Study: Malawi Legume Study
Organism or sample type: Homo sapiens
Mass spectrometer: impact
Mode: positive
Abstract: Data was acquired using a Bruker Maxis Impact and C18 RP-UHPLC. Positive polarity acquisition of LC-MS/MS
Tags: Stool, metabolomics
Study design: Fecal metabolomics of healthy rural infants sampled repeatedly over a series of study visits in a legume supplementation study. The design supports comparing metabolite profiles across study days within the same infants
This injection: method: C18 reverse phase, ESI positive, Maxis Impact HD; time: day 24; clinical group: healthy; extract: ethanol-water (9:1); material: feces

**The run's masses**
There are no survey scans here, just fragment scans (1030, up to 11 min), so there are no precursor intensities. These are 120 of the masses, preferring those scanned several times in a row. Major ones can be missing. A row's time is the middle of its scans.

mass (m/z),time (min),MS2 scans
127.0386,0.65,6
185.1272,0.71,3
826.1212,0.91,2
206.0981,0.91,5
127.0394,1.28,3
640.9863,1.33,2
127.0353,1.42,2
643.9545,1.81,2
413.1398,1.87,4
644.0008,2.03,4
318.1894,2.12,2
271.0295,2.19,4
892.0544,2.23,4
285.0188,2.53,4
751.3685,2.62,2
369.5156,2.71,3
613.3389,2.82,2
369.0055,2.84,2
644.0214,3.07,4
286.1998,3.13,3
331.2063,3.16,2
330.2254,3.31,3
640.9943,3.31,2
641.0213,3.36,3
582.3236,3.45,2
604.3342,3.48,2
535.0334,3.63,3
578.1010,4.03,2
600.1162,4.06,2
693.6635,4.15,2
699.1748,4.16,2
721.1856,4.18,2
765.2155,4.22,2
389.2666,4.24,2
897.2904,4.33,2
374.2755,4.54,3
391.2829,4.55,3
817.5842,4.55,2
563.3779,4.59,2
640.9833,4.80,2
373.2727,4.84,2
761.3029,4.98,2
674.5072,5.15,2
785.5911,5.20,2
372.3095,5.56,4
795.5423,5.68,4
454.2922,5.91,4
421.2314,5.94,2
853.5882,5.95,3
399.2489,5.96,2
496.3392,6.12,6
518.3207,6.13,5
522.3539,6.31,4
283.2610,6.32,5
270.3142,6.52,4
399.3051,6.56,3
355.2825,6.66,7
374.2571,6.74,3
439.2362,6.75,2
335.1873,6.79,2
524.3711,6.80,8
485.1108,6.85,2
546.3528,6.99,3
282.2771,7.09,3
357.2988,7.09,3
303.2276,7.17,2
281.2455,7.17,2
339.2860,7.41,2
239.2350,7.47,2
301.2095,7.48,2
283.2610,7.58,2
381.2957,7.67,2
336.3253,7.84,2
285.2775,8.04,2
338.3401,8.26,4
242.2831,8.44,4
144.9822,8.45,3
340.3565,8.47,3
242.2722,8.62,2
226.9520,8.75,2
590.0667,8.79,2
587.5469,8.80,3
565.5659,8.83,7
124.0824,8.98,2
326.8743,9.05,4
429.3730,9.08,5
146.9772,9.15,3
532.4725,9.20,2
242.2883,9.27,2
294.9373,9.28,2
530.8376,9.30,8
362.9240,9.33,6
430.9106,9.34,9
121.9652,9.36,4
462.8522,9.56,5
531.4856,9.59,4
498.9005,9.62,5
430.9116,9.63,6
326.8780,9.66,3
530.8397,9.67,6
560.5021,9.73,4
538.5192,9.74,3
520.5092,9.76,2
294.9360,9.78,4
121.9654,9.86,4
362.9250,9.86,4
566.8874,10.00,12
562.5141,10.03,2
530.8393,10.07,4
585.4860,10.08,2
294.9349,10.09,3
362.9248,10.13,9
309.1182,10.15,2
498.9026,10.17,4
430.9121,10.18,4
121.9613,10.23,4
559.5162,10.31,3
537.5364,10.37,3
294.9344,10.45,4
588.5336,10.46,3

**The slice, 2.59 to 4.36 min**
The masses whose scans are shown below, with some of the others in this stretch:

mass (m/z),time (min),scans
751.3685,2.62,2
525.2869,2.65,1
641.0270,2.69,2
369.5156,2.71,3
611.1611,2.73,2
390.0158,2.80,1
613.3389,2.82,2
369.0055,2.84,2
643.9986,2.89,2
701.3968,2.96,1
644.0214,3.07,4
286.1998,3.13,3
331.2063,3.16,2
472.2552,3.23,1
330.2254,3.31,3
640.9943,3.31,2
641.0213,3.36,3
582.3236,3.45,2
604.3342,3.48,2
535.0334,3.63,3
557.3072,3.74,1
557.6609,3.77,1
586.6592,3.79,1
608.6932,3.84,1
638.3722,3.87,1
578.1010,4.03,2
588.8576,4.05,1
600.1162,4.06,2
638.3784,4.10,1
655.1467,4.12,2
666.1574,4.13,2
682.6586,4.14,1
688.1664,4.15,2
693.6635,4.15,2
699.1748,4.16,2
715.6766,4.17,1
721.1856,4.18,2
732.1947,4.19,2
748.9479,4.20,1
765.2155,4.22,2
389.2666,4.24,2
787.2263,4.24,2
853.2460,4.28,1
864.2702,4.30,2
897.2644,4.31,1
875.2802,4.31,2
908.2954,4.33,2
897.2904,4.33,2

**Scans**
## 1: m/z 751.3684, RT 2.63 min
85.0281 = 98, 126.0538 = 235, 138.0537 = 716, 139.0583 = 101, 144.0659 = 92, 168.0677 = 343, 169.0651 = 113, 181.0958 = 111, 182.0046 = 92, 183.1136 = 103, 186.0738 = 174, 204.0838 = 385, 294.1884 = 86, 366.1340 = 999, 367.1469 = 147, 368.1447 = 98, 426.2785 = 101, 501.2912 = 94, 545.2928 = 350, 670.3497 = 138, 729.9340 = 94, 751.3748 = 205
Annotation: By mass alone: 144.0659 C6H10NO3+, 85.0281 C4H5O2+. Formula: undetermined. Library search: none.

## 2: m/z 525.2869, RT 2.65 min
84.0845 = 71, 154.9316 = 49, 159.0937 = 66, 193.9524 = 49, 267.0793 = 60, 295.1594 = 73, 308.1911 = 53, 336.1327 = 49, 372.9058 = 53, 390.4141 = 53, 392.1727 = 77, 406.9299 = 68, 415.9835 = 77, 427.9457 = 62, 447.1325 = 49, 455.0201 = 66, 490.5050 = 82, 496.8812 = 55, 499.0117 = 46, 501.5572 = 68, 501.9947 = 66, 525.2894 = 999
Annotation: Tentative composition C22H46NaO12+. Another ion of the same compound would help confirm this.

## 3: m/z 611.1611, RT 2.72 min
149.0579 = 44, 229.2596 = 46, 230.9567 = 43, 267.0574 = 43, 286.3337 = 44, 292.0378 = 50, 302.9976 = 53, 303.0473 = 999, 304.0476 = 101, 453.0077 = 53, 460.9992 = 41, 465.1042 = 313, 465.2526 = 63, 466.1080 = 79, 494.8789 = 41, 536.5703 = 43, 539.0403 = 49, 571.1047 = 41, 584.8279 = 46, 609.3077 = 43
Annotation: Composition C27H31O16+; not identified further.

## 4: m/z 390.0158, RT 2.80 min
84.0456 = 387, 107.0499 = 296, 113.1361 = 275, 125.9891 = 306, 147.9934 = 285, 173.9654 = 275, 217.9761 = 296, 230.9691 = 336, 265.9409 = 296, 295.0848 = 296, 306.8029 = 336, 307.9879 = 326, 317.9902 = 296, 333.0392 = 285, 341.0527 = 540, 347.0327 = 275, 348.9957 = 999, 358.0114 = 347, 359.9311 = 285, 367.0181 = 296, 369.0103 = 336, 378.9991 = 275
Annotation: By mass alone: 107.0499 C7H7O+, 84.0456 C4H6NO+. Formula: undetermined. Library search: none.

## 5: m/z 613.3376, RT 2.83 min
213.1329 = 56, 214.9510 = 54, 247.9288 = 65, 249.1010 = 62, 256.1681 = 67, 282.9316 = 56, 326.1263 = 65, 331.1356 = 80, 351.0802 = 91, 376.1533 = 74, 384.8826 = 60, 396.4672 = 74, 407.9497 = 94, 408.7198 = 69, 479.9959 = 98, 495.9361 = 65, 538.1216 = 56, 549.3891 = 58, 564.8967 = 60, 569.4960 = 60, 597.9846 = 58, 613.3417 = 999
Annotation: Composition C26H54NaO14+; not identified further. Another ion of the same compound would help confirm this.

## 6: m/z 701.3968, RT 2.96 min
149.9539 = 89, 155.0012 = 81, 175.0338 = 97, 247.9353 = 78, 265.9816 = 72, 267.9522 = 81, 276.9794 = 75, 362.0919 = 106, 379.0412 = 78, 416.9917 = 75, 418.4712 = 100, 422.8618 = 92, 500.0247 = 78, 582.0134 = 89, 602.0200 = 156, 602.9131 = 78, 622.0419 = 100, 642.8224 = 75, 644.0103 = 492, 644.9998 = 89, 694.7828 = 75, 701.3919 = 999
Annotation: Tentative composition C30H62NaO16+. Another ion of the same compound would help confirm this.

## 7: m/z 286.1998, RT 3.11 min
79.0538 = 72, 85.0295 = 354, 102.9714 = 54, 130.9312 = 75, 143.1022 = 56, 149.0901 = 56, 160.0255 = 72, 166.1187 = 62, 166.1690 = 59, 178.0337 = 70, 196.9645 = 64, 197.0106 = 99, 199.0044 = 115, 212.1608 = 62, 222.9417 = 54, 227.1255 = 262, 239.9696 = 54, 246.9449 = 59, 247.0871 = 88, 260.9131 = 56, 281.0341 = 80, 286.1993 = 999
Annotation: Composition C15H28NO4+; not identified further. A better scan would help confirm this.

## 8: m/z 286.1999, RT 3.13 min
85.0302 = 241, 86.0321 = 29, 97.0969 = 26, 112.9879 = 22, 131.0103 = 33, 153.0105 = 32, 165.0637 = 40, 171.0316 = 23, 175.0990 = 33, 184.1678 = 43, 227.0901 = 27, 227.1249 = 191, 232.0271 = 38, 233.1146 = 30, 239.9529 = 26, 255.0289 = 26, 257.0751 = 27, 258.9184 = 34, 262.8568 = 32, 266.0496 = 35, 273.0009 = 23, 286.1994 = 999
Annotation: Tentative composition C15H28NO4+.

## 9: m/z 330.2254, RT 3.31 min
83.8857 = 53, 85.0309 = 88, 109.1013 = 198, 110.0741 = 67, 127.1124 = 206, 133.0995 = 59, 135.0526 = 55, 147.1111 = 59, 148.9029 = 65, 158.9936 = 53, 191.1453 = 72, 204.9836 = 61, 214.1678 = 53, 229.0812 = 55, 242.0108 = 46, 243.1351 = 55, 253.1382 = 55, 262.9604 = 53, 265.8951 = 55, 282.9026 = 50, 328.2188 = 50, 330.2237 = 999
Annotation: By mass alone: 109.1013 C8H13+. Formula: undetermined. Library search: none.

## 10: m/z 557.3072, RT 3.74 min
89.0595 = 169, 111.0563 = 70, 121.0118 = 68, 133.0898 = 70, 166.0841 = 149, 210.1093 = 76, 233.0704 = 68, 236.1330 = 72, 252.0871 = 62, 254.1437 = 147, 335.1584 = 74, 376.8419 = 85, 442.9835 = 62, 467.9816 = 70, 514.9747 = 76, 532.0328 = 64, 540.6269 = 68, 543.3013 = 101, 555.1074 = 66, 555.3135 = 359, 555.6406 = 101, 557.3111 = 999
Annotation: By mass alone: 111.0563 C5H7N2O+, 89.0595 C4H9O2+. Formula: undetermined. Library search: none.

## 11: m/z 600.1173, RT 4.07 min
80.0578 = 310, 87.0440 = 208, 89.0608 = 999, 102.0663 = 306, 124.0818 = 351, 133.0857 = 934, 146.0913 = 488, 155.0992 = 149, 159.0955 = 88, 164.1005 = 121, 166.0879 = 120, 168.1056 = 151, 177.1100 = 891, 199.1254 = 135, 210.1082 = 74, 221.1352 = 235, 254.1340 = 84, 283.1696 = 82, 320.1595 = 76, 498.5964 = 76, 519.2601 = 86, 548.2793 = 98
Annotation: By mass alone: 146.0913 C5H12N3O2+, 89.0608 C4H9O2+, 87.0440 C4H7O2+. Formula: undetermined. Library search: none.

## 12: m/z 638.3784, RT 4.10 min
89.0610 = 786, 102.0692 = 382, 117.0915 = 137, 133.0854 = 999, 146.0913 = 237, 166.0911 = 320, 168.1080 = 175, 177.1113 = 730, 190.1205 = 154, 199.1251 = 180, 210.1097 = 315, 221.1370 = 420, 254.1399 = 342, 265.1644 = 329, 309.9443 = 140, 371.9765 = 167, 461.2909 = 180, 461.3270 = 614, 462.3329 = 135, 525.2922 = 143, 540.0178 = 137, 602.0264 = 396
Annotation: By mass alone: 146.0913 C5H12N3O2+, 89.0610 C4H9O2+. Formula: undetermined. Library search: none.

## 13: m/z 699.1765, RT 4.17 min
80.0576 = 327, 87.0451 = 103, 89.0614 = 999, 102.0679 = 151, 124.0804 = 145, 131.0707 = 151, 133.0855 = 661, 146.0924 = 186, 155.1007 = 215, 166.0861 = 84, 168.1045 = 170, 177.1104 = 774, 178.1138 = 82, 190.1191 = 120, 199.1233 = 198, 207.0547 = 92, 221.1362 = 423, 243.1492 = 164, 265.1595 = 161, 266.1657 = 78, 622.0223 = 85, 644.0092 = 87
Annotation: By mass alone: 87.0451 C4H7O2+. Formula: undetermined. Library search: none.

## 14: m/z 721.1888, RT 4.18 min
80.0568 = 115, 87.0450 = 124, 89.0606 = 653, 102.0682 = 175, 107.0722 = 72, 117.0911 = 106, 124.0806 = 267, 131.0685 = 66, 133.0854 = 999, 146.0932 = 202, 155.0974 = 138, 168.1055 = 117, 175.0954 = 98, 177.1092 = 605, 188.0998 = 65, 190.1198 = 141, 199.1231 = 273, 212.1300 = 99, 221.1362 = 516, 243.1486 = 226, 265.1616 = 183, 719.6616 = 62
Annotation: By mass alone: 89.0606 C4H9O2+, 87.0450 C4H7O2+. Formula: undetermined. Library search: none.

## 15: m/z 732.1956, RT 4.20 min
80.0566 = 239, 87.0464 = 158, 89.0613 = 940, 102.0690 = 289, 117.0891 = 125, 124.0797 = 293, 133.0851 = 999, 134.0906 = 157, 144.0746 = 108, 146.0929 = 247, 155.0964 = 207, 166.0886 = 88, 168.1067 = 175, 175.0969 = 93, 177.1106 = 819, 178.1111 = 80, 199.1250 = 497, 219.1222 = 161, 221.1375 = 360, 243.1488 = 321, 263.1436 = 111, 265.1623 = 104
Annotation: Tentative composition C37H34NO15+. A better scan would help confirm this.

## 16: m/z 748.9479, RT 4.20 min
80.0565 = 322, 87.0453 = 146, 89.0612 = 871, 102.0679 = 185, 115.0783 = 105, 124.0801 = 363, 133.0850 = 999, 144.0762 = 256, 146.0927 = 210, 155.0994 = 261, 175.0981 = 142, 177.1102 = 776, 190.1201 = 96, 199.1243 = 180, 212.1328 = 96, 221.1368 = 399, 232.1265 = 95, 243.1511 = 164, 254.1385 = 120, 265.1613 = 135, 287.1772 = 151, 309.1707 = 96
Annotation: By mass alone: 87.0453 C4H7O2+. Formula: undetermined. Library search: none.

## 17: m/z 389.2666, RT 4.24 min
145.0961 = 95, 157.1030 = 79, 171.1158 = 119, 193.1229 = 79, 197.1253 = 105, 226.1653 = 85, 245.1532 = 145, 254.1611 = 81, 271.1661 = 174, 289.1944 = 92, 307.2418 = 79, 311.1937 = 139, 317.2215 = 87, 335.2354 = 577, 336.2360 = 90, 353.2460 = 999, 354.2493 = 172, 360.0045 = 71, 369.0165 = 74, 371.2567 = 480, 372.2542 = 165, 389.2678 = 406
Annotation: [M+H-H2O]+ of C24H38O5; best candidate, uncertain: 7-Ketodeoxycholic acid, CC(CCC(=O)O)C1CCC2C3C(=O)CC4CC(O)CCC4(C)C3CC(O)C12C. Estimated probability 0.62.
Chance of each structure:
7-Ketodeoxycholic acid, CC(CCC(=O)O)C1CCC2C3C(=O)CC4CC(O)CCC4(C)C3CC(O)C12C as [M+H-H2O]+ (62%)
3,12-Diketocholanic acid, CC(CCC(=O)O)C1CCC2C3CCC4CC(=O)CCC4(C)C3CC(=O)C12C as [M+H]+ (8%)
other (30%)
Peaks:
389.2678 C24H37O4+ precursor
371.2567 C24H35O3+ (H2O lost)
353.2460 C24H33O2+ (2 H2O lost)
335.2354 C24H31O+ (3 H2O lost)
307.2418 C23H31+
289.1944 C22H25+
245.1532 C16H21O2+
193.1229 C12H17O2+
171.1158 C13H15+

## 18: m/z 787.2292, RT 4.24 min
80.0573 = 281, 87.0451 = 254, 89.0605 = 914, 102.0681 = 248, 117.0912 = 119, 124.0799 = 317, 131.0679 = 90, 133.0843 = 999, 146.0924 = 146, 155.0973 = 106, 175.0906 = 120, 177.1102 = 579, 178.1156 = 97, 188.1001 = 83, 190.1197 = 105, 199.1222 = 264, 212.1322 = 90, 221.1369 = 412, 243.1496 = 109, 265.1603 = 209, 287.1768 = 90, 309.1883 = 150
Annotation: By mass alone: 89.0605 C4H9O2+, 87.0451 C4H7O2+. Formula: undetermined. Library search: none.

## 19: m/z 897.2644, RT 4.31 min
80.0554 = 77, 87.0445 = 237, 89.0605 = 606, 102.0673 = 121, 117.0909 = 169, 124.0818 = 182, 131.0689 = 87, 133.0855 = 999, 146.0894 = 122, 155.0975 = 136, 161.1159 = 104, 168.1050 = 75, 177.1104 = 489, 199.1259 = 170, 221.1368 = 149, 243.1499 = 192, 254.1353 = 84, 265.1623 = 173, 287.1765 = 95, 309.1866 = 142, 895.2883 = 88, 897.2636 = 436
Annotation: By mass alone: 89.0605 C4H9O2+, 87.0445 C4H7O2+. Formula: undetermined. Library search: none.

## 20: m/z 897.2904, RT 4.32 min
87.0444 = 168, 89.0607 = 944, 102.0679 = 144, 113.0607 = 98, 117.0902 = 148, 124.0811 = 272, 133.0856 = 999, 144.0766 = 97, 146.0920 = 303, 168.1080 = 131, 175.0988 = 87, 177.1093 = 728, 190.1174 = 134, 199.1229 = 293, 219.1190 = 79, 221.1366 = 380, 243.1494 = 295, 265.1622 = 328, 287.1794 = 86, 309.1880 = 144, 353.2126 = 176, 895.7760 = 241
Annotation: By mass alone: 113.0607 C6H9O2+, 89.0607 C4H9O2+, 87.0444 C4H7O2+. Formula: undetermined. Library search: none.

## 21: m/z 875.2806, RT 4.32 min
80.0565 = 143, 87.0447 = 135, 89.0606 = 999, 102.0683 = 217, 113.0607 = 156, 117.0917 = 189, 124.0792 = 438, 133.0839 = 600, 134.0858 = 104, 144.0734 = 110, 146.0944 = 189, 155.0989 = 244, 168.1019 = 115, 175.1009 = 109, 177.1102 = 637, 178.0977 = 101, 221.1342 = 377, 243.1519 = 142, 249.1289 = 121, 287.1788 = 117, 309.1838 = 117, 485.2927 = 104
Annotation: By mass alone: 117.0917 C6H13O2+, 113.0607 C6H9O2+, 89.0606 C4H9O2+, 87.0447 C4H7O2+. Formula: undetermined. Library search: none.

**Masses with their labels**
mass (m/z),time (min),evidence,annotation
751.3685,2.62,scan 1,unlabelled
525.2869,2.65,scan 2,tentatively C22H46NaO12+
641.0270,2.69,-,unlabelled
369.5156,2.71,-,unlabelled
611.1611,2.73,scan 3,probably C27H31O16+
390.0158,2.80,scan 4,unlabelled
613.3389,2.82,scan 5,probably C26H54NaO14+
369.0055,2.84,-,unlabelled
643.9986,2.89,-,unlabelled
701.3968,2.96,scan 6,tentatively C30H62NaO16+
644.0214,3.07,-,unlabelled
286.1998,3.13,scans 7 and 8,probably C15H28NO4+
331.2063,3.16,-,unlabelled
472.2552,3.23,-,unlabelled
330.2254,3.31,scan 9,unlabelled
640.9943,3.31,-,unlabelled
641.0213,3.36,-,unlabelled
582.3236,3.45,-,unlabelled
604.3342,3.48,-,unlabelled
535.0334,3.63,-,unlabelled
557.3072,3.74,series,"probably a PEG-type polymer or detergent, one of a series 44.026 Da apart in neutral mass"
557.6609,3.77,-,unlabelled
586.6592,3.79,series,"probably a PEG-type polymer or detergent, one of a series 44.026 Da apart in neutral mass"
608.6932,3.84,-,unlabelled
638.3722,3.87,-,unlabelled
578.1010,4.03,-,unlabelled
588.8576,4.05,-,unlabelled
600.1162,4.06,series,"probably a PEG-type polymer or detergent, one of a series 44.026 Da apart in neutral mass"
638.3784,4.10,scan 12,unlabelled
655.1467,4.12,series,"probably a PEG-type polymer or detergent, one of a series 44.026 Da apart in neutral mass"
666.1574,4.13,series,"probably a PEG-type polymer or detergent, one of a series 44.026 Da apart in neutral mass"
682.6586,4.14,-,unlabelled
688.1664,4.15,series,"probably a PEG-type polymer or detergent, one of a series 44.026 Da apart in neutral mass"
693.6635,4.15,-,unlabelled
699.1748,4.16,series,"probably a PEG-type polymer or detergent, one of a series 44.026 Da apart in neutral mass"
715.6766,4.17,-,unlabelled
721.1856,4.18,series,"probably a PEG-type polymer or detergent, one of a series 44.026 Da apart in neutral mass"
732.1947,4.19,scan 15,"tentatively C37H34NO15+, in a PEG-type series, so probably a contaminant"
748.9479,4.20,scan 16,unlabelled
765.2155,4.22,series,"probably a PEG-type polymer or detergent, one of a series 44.026 Da apart in neutral mass"
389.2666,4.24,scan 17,"tentatively 7-Ketodeoxycholic acid, C24H38O5 [M+H-H2O]+"
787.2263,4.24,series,"probably a PEG-type polymer or detergent, one of a series 44.026 Da apart in neutral mass"
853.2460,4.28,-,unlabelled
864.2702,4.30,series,"probably a PEG-type polymer or detergent, one of a series 44.026 Da apart in neutral mass"
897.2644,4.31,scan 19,unlabelled
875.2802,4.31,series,"probably a PEG-type polymer or detergent, one of a series 44.026 Da apart in neutral mass"
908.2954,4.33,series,"probably a PEG-type polymer or detergent, one of a series 44.026 Da apart in neutral mass"
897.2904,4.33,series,"probably a PEG-type polymer or detergent, one of a series 44.026 Da apart in neutral mass"